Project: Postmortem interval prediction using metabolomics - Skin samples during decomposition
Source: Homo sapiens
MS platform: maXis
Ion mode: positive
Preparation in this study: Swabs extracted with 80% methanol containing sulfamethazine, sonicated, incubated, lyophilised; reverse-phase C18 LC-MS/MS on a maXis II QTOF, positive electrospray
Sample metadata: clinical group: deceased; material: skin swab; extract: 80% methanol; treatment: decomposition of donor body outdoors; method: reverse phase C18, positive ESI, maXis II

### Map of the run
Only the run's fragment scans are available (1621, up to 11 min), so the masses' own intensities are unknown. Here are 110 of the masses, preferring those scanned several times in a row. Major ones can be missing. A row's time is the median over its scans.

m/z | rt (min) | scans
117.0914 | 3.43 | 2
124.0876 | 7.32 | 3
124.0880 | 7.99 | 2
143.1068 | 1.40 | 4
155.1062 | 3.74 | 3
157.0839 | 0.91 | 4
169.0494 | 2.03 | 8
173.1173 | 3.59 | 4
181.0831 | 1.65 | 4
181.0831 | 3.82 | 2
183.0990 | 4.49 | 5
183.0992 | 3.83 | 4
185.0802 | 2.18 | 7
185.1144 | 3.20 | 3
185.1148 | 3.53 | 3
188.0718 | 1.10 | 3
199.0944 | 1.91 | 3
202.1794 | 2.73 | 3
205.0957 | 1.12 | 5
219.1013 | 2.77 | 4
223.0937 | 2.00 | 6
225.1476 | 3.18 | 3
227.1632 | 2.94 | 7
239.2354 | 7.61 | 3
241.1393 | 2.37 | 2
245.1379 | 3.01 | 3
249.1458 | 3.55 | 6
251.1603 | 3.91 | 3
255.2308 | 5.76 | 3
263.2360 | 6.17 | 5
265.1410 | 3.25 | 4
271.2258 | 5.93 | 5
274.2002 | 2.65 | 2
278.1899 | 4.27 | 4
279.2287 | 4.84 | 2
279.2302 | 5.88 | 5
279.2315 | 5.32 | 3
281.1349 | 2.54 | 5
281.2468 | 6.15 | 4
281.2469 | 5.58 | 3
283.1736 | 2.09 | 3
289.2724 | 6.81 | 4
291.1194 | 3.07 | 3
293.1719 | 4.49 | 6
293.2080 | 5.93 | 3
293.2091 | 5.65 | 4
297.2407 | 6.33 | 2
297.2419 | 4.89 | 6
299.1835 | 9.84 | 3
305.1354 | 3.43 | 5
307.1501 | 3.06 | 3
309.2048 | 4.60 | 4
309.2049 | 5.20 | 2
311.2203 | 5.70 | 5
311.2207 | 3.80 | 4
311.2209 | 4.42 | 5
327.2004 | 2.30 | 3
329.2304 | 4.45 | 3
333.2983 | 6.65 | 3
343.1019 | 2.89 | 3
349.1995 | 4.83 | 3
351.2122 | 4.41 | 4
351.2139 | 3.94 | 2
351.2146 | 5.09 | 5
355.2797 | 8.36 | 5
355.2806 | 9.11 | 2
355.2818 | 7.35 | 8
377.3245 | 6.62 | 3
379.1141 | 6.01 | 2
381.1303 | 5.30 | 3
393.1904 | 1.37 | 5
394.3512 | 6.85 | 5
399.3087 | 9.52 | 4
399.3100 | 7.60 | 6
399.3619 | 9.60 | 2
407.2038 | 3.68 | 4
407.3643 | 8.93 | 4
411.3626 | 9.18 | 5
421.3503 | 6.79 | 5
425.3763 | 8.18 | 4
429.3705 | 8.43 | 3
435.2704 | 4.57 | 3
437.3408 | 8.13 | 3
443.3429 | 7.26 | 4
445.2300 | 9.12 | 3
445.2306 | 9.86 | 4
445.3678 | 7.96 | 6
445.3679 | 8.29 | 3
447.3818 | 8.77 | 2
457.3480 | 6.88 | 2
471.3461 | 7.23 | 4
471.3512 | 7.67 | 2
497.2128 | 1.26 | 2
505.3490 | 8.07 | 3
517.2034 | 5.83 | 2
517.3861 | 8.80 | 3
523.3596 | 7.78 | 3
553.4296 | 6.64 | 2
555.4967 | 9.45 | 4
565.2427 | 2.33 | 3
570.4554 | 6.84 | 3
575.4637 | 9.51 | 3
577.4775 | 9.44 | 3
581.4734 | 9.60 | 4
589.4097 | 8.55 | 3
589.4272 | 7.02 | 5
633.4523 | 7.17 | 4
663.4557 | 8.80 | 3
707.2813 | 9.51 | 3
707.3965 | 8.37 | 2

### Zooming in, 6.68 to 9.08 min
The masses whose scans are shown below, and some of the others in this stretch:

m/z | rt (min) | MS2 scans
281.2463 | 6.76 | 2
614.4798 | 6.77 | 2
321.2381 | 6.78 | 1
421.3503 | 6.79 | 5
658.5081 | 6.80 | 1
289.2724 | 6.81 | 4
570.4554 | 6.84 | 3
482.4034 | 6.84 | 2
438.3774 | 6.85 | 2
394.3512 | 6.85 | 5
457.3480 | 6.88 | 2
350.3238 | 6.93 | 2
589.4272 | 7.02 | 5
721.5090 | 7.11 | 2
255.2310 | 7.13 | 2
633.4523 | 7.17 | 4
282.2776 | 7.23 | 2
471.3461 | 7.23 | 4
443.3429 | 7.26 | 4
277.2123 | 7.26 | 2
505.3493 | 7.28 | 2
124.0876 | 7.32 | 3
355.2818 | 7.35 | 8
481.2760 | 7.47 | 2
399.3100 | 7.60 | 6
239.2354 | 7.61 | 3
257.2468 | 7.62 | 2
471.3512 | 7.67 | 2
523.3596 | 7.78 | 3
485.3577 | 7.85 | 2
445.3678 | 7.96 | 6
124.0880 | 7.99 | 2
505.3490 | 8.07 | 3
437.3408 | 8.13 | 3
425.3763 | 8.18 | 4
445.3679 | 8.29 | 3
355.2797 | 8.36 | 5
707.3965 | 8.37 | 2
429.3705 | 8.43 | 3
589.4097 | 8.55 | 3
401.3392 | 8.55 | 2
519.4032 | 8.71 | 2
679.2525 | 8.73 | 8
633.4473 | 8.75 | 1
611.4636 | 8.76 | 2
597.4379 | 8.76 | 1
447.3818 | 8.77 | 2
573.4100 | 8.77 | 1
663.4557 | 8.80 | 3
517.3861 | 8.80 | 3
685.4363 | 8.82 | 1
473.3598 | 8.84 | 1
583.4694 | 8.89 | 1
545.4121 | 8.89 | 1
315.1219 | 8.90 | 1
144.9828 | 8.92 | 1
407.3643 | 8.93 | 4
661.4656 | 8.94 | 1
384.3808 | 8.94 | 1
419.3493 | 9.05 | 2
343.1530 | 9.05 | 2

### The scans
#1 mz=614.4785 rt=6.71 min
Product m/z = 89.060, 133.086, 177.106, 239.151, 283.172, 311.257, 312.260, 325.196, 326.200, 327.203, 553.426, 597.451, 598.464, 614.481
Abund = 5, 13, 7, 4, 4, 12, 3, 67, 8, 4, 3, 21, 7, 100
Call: Likely formula C31H64O10 ([M+NH4]+, ion C31H68NO10+).

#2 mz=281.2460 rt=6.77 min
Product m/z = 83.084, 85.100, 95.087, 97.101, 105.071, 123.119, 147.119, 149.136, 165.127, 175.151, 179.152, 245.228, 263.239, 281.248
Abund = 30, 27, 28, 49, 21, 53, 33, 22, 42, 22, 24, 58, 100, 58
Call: Composition C18H33O2+; not identified further. Much of the strong signal is not assigned to this ion.

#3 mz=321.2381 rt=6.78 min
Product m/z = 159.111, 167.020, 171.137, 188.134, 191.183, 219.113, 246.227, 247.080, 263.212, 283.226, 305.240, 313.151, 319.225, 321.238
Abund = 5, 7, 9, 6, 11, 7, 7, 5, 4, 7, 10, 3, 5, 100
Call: Composition C18H34NaO3+; not identified further. This ion alone may not settle the call.

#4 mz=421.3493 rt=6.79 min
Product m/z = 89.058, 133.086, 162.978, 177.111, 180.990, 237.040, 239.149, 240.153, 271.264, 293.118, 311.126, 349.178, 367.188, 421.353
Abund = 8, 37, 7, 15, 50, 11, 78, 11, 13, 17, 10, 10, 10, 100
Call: Likely formula C23H48O6 ([M+H]+, ion C23H49O6+). A better scan would help confirm this.
Assigned peaks: 421.353 = C23H49O6+ precursor | 271.264 = C17H35O2+ | 239.149 = C10H23O6+
Chance of each structure for C23H48O6 [M+H]+: 2-[2-[2-[2-(2-tridecoxyethoxy)ethoxy]ethoxy]ethoxy]ethanol, CCCCCCCCCCCCCOCCOCCOCCOCCOCCO (30%) | CCCCCCCCC(CCCC)OCCOCCOCCOCCOCCO (5%) | CCCCCCCOCCOCCOCCOCCOCCOCCCCCC (5%) | CCCCCCCC(CCCCC)OCCOCCOCCOCCOCCO (5%) | CCCCCCCCOCCOCCOCCOCCOCCOCCCCC (4%) | something else (51%)

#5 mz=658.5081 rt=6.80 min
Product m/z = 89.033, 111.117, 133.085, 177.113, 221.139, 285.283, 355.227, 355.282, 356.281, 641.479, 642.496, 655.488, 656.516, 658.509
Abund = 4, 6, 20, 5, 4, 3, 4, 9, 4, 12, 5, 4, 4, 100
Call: Tentative composition C33H72NO11+.
Assigned peaks: 658.509 = C33H72NO11+ precursor | 641.479 = C33H69O11+ (NH3 lost) | 356.281 = C20H38NO4+ | 355.282 = C21H39O4+ | 355.227 = C23H31O3+ | 221.139 = C10H21O5+ | 177.113 = C8H17O4+ | 133.085 = C6H13O3+ | 111.117 = C8H15+
Chance of each structure for C33H68O11 [M+NH4]+: C13-Alcohol-10-ethoxylate, CCCCCCCCCCCCCOCCOCCOCCOCCOCCOCCOCCOCCOCCOCCO (20%) | CCCCCCCOCCOCCOCCOCCOCC(O)COCCOCCOCCOCCOCCCCCCC (3%) | CCCCCCCOCCOCCOCCOCCOCCOCCOCCOCCOCCOCCOCCCCCC (3%) | something else (74%)

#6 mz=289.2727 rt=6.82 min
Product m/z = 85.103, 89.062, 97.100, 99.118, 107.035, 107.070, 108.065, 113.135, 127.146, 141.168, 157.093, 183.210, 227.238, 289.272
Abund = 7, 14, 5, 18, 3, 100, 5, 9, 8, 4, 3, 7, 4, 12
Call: Likely formula C17H36O3 ([M+H]+, ion C17H37O3+). A better scan would help confirm this.
Assigned peaks: 289.272 = C17H37O3+ precursor | 227.238 = C15H31O+ (C2H6O2 lost) | 183.210 = C13H27+ | 107.070 = C4H11O3+ | 99.118 = C7H15+ | 97.100 = C7H13+
Chance of each structure for C17H36O3 [M+H]+: 2-(2-tridecoxyethoxy)ethanol, CCCCCCCCCCCCCOCCOCCO (10%) | something else (90%)

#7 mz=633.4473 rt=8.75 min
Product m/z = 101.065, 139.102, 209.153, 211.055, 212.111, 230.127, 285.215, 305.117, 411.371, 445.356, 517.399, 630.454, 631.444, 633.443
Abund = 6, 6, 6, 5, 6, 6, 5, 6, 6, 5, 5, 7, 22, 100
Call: Tentative composition C39H62NaO5+. This ion alone may not settle the call.

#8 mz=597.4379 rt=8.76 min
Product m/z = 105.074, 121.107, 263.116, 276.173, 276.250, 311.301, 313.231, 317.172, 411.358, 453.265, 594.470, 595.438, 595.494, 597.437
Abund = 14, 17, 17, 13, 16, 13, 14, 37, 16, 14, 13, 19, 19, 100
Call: Tentative composition C32H62NaO8+. This ion alone may not settle the call.

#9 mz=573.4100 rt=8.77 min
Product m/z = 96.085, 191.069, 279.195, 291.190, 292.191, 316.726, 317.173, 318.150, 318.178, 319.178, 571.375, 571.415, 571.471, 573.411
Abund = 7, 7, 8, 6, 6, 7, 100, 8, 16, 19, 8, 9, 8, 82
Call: Likely formula C33H58O6 ([M+Na]+, ion C33H58NaO6+). A better scan would help confirm this.
Assigned peaks: 573.411 = C33H58NaO6+ precursor | 317.173 = C17H26NaO4+ | 291.190 = C16H28NaO3+

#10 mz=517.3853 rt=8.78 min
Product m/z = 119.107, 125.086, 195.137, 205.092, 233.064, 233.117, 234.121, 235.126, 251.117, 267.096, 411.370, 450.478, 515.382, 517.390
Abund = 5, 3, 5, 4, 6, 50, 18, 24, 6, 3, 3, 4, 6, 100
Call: Likely formula C30H54O5 ([M+Na]+, ion C30H54NaO5+). A better scan would help confirm this.
Assigned peaks: 517.390 = C30H54NaO5+ precursor | 119.107 = C6H15O2+

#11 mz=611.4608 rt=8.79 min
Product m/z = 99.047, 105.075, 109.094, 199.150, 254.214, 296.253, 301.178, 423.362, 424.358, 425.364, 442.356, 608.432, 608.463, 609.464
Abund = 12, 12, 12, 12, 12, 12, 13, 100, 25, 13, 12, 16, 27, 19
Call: Tentative composition C39H63O5+. A better scan would help confirm this.

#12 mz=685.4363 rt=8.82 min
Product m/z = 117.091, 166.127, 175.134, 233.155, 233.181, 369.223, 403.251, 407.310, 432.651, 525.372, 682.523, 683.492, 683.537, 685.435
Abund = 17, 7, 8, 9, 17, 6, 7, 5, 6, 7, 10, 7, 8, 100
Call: Tentative composition C42H63NaO4P+. This ion alone may not settle the call.

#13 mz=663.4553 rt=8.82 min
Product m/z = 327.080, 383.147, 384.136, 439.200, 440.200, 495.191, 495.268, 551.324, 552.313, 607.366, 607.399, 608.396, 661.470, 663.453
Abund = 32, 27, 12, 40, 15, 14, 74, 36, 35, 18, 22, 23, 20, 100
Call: Likely formula C42H63O4P ([M+H]+, ion C42H64O4P+).

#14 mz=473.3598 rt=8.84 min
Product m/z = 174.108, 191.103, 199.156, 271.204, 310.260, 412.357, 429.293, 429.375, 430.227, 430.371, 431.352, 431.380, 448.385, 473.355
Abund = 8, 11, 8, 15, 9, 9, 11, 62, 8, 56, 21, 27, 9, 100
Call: Mass differences fit C2H2O to 431.352, CO2 to 429.375.

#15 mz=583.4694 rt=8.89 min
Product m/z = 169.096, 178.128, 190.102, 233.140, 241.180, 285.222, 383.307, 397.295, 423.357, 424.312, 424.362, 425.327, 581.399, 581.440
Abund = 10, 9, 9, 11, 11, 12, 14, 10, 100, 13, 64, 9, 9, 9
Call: Tentative composition C38H63O4+. A better scan would help confirm this. Much of the strong signal is not assigned to this ion.

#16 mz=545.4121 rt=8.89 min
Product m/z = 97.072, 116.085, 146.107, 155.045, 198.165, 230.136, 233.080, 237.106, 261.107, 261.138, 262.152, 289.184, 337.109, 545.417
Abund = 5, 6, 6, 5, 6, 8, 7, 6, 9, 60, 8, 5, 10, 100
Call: Tentative composition C32H58NaO5+. This ion alone may not settle the call.

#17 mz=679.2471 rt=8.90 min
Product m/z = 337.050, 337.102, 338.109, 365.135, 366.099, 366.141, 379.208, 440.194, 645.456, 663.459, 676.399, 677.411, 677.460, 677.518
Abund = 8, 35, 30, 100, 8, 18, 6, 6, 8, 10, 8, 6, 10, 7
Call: Candidate ion formulas, none certain: C33H40N2NaO12+, score 0.10.

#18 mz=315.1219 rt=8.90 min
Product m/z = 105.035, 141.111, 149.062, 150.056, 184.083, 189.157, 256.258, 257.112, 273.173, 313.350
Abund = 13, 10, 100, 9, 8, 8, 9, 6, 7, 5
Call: Tentative composition C18H19O5+. A better scan would help confirm this. Much of the strong signal is not assigned to this ion.

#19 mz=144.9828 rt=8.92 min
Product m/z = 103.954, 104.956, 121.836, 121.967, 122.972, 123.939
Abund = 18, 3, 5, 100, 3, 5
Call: Tentative composition C5H2N2NaS+. A better scan would help confirm this. Much of the strong signal is not assigned to this ion.

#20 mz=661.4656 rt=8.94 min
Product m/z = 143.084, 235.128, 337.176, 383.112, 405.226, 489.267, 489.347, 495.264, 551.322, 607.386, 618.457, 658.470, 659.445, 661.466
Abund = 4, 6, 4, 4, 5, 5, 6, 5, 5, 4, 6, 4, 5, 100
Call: Tentative composition C37H66NaO8+. This spectrum alone may not be enough to confirm it.

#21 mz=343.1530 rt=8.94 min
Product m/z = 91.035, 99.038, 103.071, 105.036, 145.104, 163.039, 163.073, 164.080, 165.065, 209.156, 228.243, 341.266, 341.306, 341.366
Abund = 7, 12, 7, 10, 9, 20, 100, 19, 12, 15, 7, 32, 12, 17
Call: Tentative composition C20H23O5+. Much of the strong signal is not assigned to this ion.

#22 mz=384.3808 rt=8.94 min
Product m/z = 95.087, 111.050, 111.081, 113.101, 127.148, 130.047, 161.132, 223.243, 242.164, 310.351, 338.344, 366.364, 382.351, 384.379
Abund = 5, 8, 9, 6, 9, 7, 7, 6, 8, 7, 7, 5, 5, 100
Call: Tentative composition C24H50NO2+. A better scan would help confirm this.

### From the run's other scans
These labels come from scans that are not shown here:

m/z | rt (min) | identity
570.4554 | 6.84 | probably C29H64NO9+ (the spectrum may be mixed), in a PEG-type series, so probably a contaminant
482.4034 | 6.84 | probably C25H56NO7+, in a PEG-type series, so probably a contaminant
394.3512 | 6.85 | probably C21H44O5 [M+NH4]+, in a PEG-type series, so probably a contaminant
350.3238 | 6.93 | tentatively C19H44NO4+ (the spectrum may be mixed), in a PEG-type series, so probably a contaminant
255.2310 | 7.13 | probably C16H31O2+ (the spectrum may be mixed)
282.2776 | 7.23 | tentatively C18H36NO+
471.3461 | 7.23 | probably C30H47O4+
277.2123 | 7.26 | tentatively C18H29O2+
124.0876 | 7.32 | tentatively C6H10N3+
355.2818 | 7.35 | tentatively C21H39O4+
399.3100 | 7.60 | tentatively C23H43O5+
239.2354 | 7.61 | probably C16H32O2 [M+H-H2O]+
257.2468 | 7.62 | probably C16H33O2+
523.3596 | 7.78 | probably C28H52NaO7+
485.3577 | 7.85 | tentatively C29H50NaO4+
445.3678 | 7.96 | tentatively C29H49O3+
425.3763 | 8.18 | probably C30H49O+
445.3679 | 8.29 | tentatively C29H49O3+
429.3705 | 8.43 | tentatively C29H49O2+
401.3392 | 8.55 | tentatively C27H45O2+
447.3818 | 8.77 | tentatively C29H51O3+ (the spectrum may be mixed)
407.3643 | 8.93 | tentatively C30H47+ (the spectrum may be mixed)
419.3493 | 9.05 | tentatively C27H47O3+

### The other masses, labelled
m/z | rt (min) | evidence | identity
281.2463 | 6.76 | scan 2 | probably C18H33O2+ (the spectrum may be mixed)
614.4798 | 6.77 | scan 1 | probably C31H64O10 [M+NH4]+, in a PEG-type series, so probably a contaminant
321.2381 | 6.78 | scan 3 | probably C18H34NaO3+
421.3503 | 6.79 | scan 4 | probably C23H48O6 [M+H]+, in a PEG-type series, so probably a contaminant
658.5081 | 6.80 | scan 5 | tentatively C33H72NO11+, in a PEG-type series, so probably a contaminant
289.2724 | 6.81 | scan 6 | probably C17H36O3 [M+H]+, in a PEG-type series, so probably a contaminant
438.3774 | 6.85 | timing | probably [M+NH4]+ of the molecule that gives 421.3503 (C23H48O6), in a PEG-type series, so probably a contaminant
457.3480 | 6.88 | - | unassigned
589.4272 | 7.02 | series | probably an ethoxylated polymer, in a series with steps of C2H4O
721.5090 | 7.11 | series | probably an ethoxylated polymer, in a series with steps of C2H4O
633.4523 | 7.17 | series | probably an ethoxylated polymer, in a series with steps of C2H4O
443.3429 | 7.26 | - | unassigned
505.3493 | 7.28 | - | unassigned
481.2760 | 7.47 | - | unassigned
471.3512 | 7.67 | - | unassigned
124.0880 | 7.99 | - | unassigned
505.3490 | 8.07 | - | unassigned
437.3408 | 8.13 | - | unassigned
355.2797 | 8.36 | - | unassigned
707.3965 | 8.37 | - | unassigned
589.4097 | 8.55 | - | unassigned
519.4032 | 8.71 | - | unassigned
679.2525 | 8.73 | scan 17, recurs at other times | unassigned (perhaps background, or a peak's tail)
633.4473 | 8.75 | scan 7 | tentatively C39H62NaO5+
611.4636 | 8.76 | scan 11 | tentatively C39H63O5+
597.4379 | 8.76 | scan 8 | tentatively C32H62NaO8+
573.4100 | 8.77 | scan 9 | probably C33H58O6 [M+Na]+
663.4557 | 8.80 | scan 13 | probably C42H63O4P [M+H]+
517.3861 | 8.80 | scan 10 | probably C30H54O5 [M+Na]+
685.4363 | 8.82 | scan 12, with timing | probably [M+Na]+ of the molecule that gives 663.4557 (C42H63O4P)
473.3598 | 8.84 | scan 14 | unassigned
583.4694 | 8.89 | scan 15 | tentatively C38H63O4+ (the spectrum may be mixed)
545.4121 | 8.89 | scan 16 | tentatively C32H58NaO5+
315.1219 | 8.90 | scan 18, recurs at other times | tentatively C18H19O5+ (the spectrum may be mixed) (perhaps background, or a peak's tail)
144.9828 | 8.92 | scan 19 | tentatively C5H2N2NaS+ (the spectrum may be mixed)
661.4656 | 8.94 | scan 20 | tentatively C37H66NaO8+
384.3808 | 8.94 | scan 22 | tentatively C24H50NO2+
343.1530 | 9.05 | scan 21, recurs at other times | tentatively C20H23O5+ (the spectrum may be mixed) (perhaps background, or a peak's tail)

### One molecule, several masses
- At 6.79 min, 2 masses probably come from one molecule, C23H48O6, in a PEG-type series, so probably a contaminant: 421.3503 [M+H]+ and 438.3774 [M+NH4]+.
- At 8.80 min, 2 masses probably come from one molecule, C42H63O4P: 663.4557 [M+H]+ and 685.4363 [M+Na]+.